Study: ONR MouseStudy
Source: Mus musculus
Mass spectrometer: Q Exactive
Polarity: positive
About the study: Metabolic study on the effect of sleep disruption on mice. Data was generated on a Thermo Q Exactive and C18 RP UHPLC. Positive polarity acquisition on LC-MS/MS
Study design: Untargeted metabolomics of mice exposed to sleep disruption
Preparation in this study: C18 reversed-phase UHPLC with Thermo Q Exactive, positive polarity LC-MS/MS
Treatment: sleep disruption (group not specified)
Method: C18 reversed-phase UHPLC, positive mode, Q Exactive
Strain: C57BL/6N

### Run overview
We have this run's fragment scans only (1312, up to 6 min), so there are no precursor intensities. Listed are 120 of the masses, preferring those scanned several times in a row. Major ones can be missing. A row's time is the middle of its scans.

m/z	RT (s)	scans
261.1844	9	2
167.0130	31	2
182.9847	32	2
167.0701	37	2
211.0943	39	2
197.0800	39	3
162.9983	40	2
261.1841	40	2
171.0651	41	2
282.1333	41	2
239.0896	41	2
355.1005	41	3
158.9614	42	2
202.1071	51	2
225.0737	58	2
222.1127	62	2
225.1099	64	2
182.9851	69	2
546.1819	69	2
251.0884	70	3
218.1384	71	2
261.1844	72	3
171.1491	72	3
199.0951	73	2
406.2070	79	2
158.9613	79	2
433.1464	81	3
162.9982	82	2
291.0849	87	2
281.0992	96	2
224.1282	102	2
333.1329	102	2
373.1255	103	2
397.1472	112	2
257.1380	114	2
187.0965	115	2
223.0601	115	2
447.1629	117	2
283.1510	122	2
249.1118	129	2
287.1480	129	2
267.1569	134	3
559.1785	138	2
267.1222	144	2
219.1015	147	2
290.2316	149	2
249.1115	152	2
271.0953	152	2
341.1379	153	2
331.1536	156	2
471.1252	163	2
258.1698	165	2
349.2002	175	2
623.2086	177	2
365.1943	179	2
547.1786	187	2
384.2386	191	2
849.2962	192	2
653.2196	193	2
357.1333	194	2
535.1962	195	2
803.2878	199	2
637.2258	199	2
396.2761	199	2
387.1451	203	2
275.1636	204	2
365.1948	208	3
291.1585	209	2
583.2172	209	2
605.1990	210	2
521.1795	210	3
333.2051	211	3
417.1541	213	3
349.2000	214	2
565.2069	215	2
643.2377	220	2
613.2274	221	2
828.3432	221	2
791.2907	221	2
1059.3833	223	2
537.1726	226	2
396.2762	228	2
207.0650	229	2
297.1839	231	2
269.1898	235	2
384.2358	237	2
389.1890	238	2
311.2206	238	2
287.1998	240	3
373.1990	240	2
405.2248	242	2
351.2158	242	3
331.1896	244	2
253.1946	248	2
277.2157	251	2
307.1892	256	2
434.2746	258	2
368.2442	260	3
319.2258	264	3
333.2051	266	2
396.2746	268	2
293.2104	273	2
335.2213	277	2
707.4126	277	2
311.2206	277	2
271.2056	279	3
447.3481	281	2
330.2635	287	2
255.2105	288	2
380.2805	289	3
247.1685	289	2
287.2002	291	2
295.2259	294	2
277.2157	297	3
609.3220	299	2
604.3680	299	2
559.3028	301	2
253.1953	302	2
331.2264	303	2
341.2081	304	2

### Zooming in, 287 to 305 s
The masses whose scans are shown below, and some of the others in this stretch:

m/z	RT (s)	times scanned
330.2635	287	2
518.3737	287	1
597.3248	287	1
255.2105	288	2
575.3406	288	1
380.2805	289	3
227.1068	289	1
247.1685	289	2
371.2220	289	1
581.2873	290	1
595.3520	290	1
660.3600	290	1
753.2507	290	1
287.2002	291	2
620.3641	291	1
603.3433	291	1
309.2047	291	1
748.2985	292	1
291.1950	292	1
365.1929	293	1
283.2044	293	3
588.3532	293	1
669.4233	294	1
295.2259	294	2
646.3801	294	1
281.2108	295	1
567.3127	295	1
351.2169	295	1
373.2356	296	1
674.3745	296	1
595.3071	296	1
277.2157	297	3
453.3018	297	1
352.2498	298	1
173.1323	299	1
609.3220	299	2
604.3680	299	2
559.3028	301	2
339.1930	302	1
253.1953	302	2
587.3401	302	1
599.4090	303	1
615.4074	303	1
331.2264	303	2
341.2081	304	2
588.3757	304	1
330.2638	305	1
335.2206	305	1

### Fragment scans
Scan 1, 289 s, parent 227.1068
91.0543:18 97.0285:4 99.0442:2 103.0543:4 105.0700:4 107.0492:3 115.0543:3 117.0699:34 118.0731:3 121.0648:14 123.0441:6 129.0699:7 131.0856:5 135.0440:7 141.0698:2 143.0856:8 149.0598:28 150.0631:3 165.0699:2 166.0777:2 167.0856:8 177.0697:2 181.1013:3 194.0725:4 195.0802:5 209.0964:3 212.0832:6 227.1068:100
[M+H]+ of C15H14O2; a weak lead is Pinosylvin methyl ether, COc1cc(O)cc(C=Cc2ccccc2)c1 or something close to it. Confidence 0.51. Likely class: Stilbenes.
Peaks: 91.0543 C7H7+ | 97.0285 C5H5O2+ | 99.0442 C5H7O2+ | 103.0543 C8H7+ | 105.0700 C8H9+ | 107.0492 C7H7O+ | 115.0543 C9H7+ | 117.0699 C9H9+ | 121.0648 C8H9O+ | 123.0441 C7H7O2+ | 129.0699 C10H9+ (loss of C5H6O2) | 131.0856 C10H11+ (loss of C5H4O2) | 135.0440 C8H7O2+ (loss of C7H8) | 141.0698 C11H9+ (loss of C4H6O2) | 143.0856 C11H11+ (loss of C4H4O2) | 149.0598 C9H9O2+ (loss of C6H6) | 165.0699 C13H9+ (loss of C2H6O2) | 167.0856 C13H11+ (loss of C2H4O2) | 177.0697 C14H9+ | 181.1013 C14H13+ (loss of CH2O2) | 194.0725 C14H10O+• | 195.0802 C14H11O+ (loss of CH4O) | 209.0964 C15H13O+ (loss of H2O) | 212.0832 C14H12O2+• | 227.1068 C15H15O2+ (precursor)
Possible structures for C15H14O2 [M+H]+ (probability): Pinosylvin methyl ether, COc1cc(O)cc(C=Cc2ccccc2)c1, p=38% | C=C1C(OC)=CC(=O)C1C=Cc1ccccc1, p=4% | 5-methoxy-2-[(E)-2-phenylethenyl]phenol, COc1ccc(C=Cc2ccccc2)c(O)c1, p=3% | none of these, p=55%

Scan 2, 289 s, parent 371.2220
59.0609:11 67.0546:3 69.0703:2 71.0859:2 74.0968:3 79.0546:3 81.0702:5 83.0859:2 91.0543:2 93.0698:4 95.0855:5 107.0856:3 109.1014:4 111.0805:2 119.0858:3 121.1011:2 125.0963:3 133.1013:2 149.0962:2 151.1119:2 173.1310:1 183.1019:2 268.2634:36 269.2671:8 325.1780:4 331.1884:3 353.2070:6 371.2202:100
Ion formula probably C23H31O4+.

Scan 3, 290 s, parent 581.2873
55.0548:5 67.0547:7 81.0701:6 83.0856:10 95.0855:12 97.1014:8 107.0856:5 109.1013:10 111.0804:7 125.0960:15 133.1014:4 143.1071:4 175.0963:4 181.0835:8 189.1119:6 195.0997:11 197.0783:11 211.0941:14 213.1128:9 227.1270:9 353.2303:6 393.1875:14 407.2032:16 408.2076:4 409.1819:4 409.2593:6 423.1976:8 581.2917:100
By mass alone: 143.1071 C8H15O2+, 133.1014 C10H13+, 111.0804 C7H11O+, 109.1013 C8H13+, 107.0856 C8H11+, 97.1014 C7H13+, 95.0855 C7H11+, 83.0856 C6H11+, 81.0701 C6H9+, 67.0547 C5H7+, 55.0548 C4H7+. No confident formula. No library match.

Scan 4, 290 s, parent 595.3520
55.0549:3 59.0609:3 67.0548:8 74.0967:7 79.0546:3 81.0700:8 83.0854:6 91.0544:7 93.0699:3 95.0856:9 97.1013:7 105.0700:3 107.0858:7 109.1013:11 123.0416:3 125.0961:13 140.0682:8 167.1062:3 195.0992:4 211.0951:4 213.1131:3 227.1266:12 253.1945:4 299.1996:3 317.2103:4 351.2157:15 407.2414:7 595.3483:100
By mass alone: 125.0961 C8H13O+, 109.1013 C8H13+, 107.0858 C8H11+, 105.0700 C8H9+, 97.1013 C7H13+, 95.0856 C7H11+, 93.0699 C7H9+, 91.0544 C7H7+, 83.0854 C6H11+, 81.0700 C6H9+, 79.0546 C6H7+, 74.0967 C4H12N+, 67.0548 C5H7+, 59.0609 C2H7N2+, 55.0549 C4H7+. No confident formula. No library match.

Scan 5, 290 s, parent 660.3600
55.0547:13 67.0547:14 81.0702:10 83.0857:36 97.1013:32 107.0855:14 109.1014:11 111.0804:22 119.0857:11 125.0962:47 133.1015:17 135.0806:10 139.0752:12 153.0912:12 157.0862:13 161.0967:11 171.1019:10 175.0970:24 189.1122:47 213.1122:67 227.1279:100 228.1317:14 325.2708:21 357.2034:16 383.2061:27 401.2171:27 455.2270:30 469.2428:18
By mass alone: 171.1019 C9H15O3+, 157.0862 C8H13O3+, 135.0806 C9H11O+, 133.1015 C10H13+, 125.0962 C8H13O+, 119.0857 C9H11+, 111.0804 C7H11O+, 109.1014 C8H13+, 107.0855 C8H11+, 97.1013 C7H13+, 83.0857 C6H11+, 81.0702 C6H9+, 67.0547 C5H7+, 55.0547 C4H7+. No confident formula. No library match.

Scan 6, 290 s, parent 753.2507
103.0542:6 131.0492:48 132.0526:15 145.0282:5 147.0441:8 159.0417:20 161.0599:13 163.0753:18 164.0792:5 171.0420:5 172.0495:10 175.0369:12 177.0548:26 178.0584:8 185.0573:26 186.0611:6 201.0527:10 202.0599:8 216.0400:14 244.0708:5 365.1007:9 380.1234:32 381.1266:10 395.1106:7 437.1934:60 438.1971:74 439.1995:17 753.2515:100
[M+Na]+ of C40H42O13; a weak lead is Erythro-carolignan E, COc1cc(C=CC(=O)OCCCc2ccc(OC(COC(=O)C=Cc3ccc(O)c(OC)c3)C(O)c3ccc(O)c(OC)c3)c(OC)c2)ccc1O or something close to it. Confidence 0.52.
Peaks: 103.0542 C8H7+ | 131.0492 C9H7O+ | 145.0282 C9H5O2+ | 147.0441 C9H7O2+ | 159.0417 C8H8NaO2+ | 161.0599 C10H9O2+ | 163.0753 C10H11O2+ | 171.0420 C9H8NaO2+ | 172.0495 C9H9NaO2+• | 175.0369 C8H8NaO3+ | 177.0548 C10H9O3+ | 185.0573 C10H10NaO2+ | 201.0527 C10H10NaO3+ | 202.0599 C10H11NaO3+• | 216.0400 C10H9NaO4+• | 437.1934 C24H30NaO6+ | 753.2515 C40H42NaO13+ (precursor)
Possible structures for C40H42O13 [M+Na]+ (probability): Erythro-carolignan E, COc1cc(C=CC(=O)OCCCc2ccc(OC(COC(=O)C=Cc3ccc(O)c(OC)c3)C(O)c3ccc(O)c(OC)c3)c(OC)c2)ccc1O, p=32% | COc1ccc(C(O)C(COC(=O)C=Cc2ccc(O)c(OC)c2)Oc2ccc(CCCOC(=O)C=Cc3ccc(O)c(OC)c3)cc2OC)cc1O, p=4% | none of these, p=64%

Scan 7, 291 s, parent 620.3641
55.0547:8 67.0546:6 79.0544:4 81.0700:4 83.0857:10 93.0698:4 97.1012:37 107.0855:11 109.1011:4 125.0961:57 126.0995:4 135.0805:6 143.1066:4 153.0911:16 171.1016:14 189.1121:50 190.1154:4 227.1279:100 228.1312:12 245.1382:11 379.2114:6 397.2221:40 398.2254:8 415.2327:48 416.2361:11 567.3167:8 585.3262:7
Ion formula probably C30H54NO12+.
Peaks: 55.0547 C4H7+ | 67.0546 C5H7+ | 79.0544 C6H7+ | 81.0700 C6H9+ | 83.0857 C6H11+ | 93.0698 C7H9+ | 97.1012 C7H13+ | 107.0855 C8H11+ | 125.0961 C8H13O+ | 135.0805 C9H11O+ | 153.0911 C9H13O2+ | 171.1016 C9H15O3+ | 189.1121 C9H17O4+ | 227.1279 C12H19O4+ | 245.1382 C12H21O5+ | 397.2221 C21H33O7+ | 415.2327 C21H35O8+ | 567.3167 C30H47O10+ (loss of 2 H2O + NH3) | 585.3262 C30H49O11+ (loss of H2O + NH3)

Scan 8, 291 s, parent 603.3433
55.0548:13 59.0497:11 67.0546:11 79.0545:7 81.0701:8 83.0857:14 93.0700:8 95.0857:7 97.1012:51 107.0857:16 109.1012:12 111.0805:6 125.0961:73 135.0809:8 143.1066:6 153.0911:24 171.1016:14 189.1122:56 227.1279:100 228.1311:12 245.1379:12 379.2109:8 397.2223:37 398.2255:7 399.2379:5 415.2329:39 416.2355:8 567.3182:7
By mass alone: 171.1016 C9H15O3+, 135.0809 C9H11O+, 125.0961 C8H13O+, 111.0805 C7H11O+, 109.1012 C8H13+, 107.0857 C8H11+, 97.1012 C7H13+, 95.0857 C7H11+, 93.0700 C7H9+, 83.0857 C6H11+, 81.0701 C6H9+, 79.0545 C6H7+, 67.0546 C5H7+, 59.0497 C3H7O+, 55.0548 C4H7+. No confident formula. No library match.

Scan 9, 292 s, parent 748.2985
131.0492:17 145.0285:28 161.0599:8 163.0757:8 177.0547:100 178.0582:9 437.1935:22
C40H46NO13+; most likely C40H42O13 as [M+NH4]+. No structure assigned. Confidence 0.98.
Peaks: 131.0492 C9H7O+ | 145.0285 C9H5O2+ | 161.0599 C10H9O2+ | 163.0757 C10H11O2+ | 177.0547 C10H9O3+
Possible structures for C40H42O13 [M+NH4]+ (probability): Erythro-carolignan E, COc1cc(C=CC(=O)OCCCc2ccc(OC(COC(=O)C=Cc3ccc(O)c(OC)c3)C(O)c3ccc(O)c(OC)c3)c(OC)c2)ccc1O, p=49% | COc1ccc(C(O)C(COC(=O)C=Cc2ccc(O)c(OC)c2)Oc2ccc(CCCOC(=O)C=Cc3ccc(O)c(OC)c3)cc2OC)cc1O, p=4% | none of these, p=47%

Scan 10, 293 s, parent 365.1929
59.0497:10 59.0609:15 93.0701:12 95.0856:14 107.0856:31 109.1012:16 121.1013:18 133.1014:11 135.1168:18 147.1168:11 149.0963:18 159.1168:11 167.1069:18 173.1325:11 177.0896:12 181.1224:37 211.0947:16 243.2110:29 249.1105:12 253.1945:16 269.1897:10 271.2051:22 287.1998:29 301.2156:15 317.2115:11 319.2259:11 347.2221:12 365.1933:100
Ion formula probably C18H30NaO6+. Confidence 0.57.
Peaks: 59.0497 C3H7O+ | 93.0701 C7H9+ | 95.0856 C7H11+ | 107.0856 C8H11+ | 109.1012 C8H13+ | 121.1013 C9H13+ | 133.1014 C10H13+ | 135.1168 C10H15+ | 147.1168 C11H15+ | 149.0963 C10H13O+ | 159.1168 C12H15+ | 167.1069 C10H15O2+ | 173.1325 C13H17+ | 177.0896 C9H14NaO2+ | 181.1224 C11H17O2+ | 211.0947 C9H16NaO4+ | 249.1105 C12H18NaO4+ | 365.1933 C18H30NaO6+ (precursor)

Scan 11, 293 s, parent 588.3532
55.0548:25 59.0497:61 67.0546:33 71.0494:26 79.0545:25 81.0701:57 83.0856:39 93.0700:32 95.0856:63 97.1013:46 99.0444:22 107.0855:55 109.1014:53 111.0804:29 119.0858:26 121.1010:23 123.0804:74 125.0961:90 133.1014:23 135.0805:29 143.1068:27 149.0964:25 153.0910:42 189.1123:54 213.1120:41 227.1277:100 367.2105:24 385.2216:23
Tentative formulas, best first: C33H50NO8+ 0.79. Under C33H50NO8+: peaks explained: 385.2216 C20H33O7+, 367.2105 C20H31O6+, 227.1277 C12H19O4+, 213.1120 C11H17O4+, 189.1123 C9H17O4+, 153.0910 C9H13O2+, 149.0964 C10H13O+, 143.1068 C8H15O2+, 135.0805 C9H11O+, 133.1014 C10H13+, 125.0961 C8H13O+, 123.0804 C8H11O+, 121.1010 C9H13+, 119.0858 C9H11+, 111.0804 C7H11O+, 109.1014 C8H13+, 107.0855 C8H11+, 99.0444 C5H7O2+, 97.1013 C7H13+, 95.0856 C7H11+, 93.0700 C7H9+, 83.0856 C6H11+, 81.0701 C6H9+, 79.0545 C6H7+, 71.0494 C4H7O+, 67.0546 C5H7+, 59.0497 C3H7O+, 55.0548 C4H7+. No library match.

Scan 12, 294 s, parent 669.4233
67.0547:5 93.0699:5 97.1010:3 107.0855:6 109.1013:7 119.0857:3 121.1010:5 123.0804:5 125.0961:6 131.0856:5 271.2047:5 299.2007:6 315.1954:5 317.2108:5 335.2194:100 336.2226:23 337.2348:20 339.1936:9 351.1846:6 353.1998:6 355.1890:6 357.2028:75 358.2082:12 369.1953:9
By mass alone: 131.0856 C10H11+, 125.0961 C8H13O+, 109.1013 C8H13+, 107.0855 C8H11+, 93.0699 C7H9+, 67.0547 C5H7+. No confident formula. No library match.

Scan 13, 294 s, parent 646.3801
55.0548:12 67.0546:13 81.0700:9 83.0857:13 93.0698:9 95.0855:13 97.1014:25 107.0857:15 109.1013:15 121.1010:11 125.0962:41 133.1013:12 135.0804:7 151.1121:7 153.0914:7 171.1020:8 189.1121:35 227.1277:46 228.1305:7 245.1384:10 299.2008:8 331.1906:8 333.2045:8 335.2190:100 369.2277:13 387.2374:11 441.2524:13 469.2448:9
By mass alone: 171.1020 C9H15O3+, 151.1121 C10H15O+, 133.1013 C10H13+, 125.0962 C8H13O+, 121.1010 C9H13+, 109.1013 C8H13+, 107.0857 C8H11+, 97.1014 C7H13+, 95.0855 C7H11+, 93.0698 C7H9+, 83.0857 C6H11+, 81.0700 C6H9+, 67.0546 C5H7+, 55.0548 C4H7+. No confident formula. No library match.

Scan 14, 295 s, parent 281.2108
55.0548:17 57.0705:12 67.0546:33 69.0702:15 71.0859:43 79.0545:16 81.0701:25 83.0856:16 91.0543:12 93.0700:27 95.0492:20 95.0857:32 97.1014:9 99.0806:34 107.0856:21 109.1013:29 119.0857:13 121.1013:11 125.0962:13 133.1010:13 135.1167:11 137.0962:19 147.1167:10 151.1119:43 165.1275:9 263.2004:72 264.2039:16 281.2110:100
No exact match. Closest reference: FA 18:3;O2 ([M+H-H2O]+ 293.2111), shifted by -12.0000 (-C). Ion formula C17H29O3+. The link is tentative.
Peaks: 55.0548 C4H7+ | 57.0705 C4H9+ | 67.0546 C5H7+ | 69.0702 C5H9+ | 71.0859 C5H11+ | 79.0545 C6H7+ | 81.0701 C6H9+ | 83.0856 C6H11+ | 91.0543 C7H7+ | 93.0700 C7H9+ | 95.0492 C6H7O+ | 95.0857 C7H11+ | 97.1014 C7H13+ | 99.0806 C6H11O+ | 107.0856 C8H11+ | 109.1013 C8H13+ | 119.0857 C9H11+ | 121.1013 C9H13+ | 125.0962 C8H13O+ | 133.1010 C10H13+ | 135.1167 C10H15+ | 137.0962 C9H13O+ | 147.1167 C11H15+ | 151.1119 C10H15O+ | 165.1275 C11H17O+ | 263.2004 C17H27O2+ (loss of H2O) | 281.2110 C17H29O3+ (precursor)

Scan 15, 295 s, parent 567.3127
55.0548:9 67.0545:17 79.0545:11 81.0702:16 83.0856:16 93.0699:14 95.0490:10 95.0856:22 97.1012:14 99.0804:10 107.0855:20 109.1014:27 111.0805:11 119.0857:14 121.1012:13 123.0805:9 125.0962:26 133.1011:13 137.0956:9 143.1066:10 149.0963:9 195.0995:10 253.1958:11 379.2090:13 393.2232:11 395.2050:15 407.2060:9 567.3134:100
By mass alone: 149.0963 C10H13O+, 133.1011 C10H13+, 125.0962 C8H13O+, 123.0805 C8H11O+, 121.1012 C9H13+, 119.0857 C9H11+, 111.0805 C7H11O+, 109.1014 C8H13+, 107.0855 C8H11+, 97.1012 C7H13+, 95.0856 C7H11+, 93.0699 C7H9+, 83.0856 C6H11+, 81.0702 C6H9+, 79.0545 C6H7+, 67.0545 C5H7+, 55.0548 C4H7+. Tentative formulas, best first: C28H48NaO10+ 0.21. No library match.

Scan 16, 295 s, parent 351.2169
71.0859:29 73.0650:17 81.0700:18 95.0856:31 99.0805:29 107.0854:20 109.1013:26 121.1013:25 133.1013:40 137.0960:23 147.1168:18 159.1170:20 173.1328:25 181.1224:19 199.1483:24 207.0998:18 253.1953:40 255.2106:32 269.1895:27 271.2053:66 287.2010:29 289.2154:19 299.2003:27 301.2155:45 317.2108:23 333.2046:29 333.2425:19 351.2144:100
Ion formula probably C20H31O5+. This scan alone may not settle the call. Confidence 0.81.
Peaks: 71.0859 C5H11+ | 73.0650 C4H9O+ | 81.0700 C6H9+ | 95.0856 C7H11+ | 99.0805 C6H11O+ | 107.0854 C8H11+ | 109.1013 C8H13+ | 121.1013 C9H13+ | 133.1013 C10H13+ | 137.0960 C9H13O+ | 147.1168 C11H15+ | 159.1170 C12H15+ | 173.1328 C13H17+ | 181.1224 C11H17O2+ | 199.1483 C15H19+ | 253.1953 C19H25+ | 255.2106 C19H27+ (loss of CH4O5) | 269.1895 C19H25O+ | 271.2053 C19H27O+ (loss of CH4O4) | 287.2010 C19H27O2+ (loss of CH2O2 + H2O) | 289.2154 C19H29O2+ (loss of CH2O3) | 333.2046 C20H29O4+ (loss of H2O) | 351.2144 C20H31O5+ (precursor)

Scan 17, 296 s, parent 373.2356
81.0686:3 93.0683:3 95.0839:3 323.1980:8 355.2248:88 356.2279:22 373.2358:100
C21H34NaO4+; most likely C21H34O4 as [M+Na]+. No structure assigned. Confidence 0.93.
Peaks: 355.2248 C21H32NaO3+ (loss of H2O) | 373.2358 C21H34NaO4+ (precursor)

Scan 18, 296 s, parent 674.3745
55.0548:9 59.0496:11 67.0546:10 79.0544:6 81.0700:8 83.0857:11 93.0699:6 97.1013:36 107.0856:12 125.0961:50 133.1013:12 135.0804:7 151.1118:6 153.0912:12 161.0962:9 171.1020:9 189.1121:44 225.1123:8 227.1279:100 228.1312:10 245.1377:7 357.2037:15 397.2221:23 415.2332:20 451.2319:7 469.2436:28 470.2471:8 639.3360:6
By mass alone: 171.1020 C9H15O3+, 151.1118 C10H15O+, 133.1013 C10H13+, 125.0961 C8H13O+, 107.0856 C8H11+, 97.1013 C7H13+, 93.0699 C7H9+, 83.0857 C6H11+, 81.0700 C6H9+, 79.0544 C6H7+, 67.0546 C5H7+, 59.0496 C3H7O+, 55.0548 C4H7+. No confident formula. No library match.

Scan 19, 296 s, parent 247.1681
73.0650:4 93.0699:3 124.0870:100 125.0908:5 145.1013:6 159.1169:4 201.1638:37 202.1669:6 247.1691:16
Ion formula probably C16H23O2+. This scan alone may not settle the call.

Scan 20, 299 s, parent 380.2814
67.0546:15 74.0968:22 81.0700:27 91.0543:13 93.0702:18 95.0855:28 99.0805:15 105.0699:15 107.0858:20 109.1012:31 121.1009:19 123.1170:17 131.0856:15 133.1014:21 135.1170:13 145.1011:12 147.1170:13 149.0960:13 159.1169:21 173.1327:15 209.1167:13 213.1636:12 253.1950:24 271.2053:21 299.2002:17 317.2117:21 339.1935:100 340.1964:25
By mass alone: 173.1327 C13H17+, 159.1169 C12H15+, 147.1170 C11H15+, 145.1011 C11H13+, 135.1170 C10H15+, 133.1014 C10H13+, 131.0856 C10H11+, 123.1170 C9H15+, 121.1009 C9H13+, 109.1012 C8H13+, 107.0858 C8H11+, 105.0699 C8H9+, 99.0805 C6H11O+, 95.0855 C7H11+, 93.0702 C7H9+, 91.0543 C7H7+, 81.0700 C6H9+, 74.0968 C4H12N+, 67.0546 C5H7+. No confident formula. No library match.

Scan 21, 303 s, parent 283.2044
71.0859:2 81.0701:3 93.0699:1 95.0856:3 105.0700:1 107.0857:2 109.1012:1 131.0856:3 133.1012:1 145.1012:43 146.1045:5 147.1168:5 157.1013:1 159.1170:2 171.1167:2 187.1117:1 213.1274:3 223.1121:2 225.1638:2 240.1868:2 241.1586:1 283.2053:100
The ion is C20H27O+. Confidence 1.00.
Peaks: 81.0701 C6H9+ | 95.0856 C7H11+ | 107.0857 C8H11+ | 131.0856 C10H11+ | 145.1012 C11H13+ | 147.1168 C11H15+ | 159.1170 C12H15+ | 213.1274 C15H17O+ (loss of C5H10) | 225.1638 C17H21+ (loss of C3H6O) | 283.2053 C20H27O+ (precursor)
Possible structures for C20H28O2 [M+H-H2O]+ (probability): CC(C)(O)c1ccc2c(c1)CCC1C(C)(C=O)CCCC21C, p=13% | dehydroabietic acid, CC(C)c1ccc2c(c1)CCC1C(C)(C(=O)O)CCCC21C, p=7% | CC(C)(O)c1ccc2c(c1)CCC1C(C)(C)C(=O)CCC21C, p=3% | none of these, p=77%

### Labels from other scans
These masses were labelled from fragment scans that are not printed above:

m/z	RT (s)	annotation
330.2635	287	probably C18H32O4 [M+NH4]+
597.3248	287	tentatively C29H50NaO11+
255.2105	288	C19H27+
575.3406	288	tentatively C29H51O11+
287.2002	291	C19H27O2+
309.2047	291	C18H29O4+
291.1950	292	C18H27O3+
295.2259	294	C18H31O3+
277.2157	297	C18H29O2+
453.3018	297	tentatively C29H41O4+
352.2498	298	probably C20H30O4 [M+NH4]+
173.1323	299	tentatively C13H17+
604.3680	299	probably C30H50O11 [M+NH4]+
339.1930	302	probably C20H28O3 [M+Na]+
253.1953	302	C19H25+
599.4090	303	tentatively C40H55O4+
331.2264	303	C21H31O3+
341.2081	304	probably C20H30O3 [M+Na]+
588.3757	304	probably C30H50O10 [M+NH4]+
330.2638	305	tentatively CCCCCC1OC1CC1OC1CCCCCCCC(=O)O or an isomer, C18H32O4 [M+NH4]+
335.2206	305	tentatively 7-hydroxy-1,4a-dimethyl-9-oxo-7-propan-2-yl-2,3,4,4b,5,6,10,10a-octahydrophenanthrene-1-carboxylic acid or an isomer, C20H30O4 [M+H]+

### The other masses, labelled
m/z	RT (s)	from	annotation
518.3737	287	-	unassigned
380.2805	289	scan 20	unassigned
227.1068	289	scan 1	tentatively Pinosylvin methyl ether or an isomer, C15H14O2 [M+H]+
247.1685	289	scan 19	tentatively C16H23O2+
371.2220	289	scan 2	tentatively C23H31O4+
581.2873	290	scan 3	unassigned
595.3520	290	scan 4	unassigned
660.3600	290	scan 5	unassigned
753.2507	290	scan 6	tentatively Erythro-carolignan E or an isomer, C40H42O13 [M+Na]+
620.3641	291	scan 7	tentatively C30H54NO12+
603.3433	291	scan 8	unassigned
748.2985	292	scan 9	probably C40H42O13 [M+NH4]+
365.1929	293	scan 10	tentatively C18H30NaO6+
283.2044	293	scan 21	C20H27O+
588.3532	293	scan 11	unassigned
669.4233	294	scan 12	unassigned
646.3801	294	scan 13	unassigned
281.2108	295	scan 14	C17H29O3+
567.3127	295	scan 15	unassigned
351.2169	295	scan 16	tentatively C20H31O5+
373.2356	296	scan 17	probably C21H34O4 [M+Na]+
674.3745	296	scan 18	unassigned
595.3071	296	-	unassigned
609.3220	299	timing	probably [M+Na]+ of the molecule that gives 604.3680 (C30H50O11)
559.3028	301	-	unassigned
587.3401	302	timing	probably [M+H]+ of the molecule that gives 604.3680 (C30H50O11)
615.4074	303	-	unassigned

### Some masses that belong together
- At 299 s, 3 masses probably come from one molecule, C30H50O11: 604.3680 [M+NH4]+, 587.3401 [M+H]+ and 609.3220 [M+Na]+.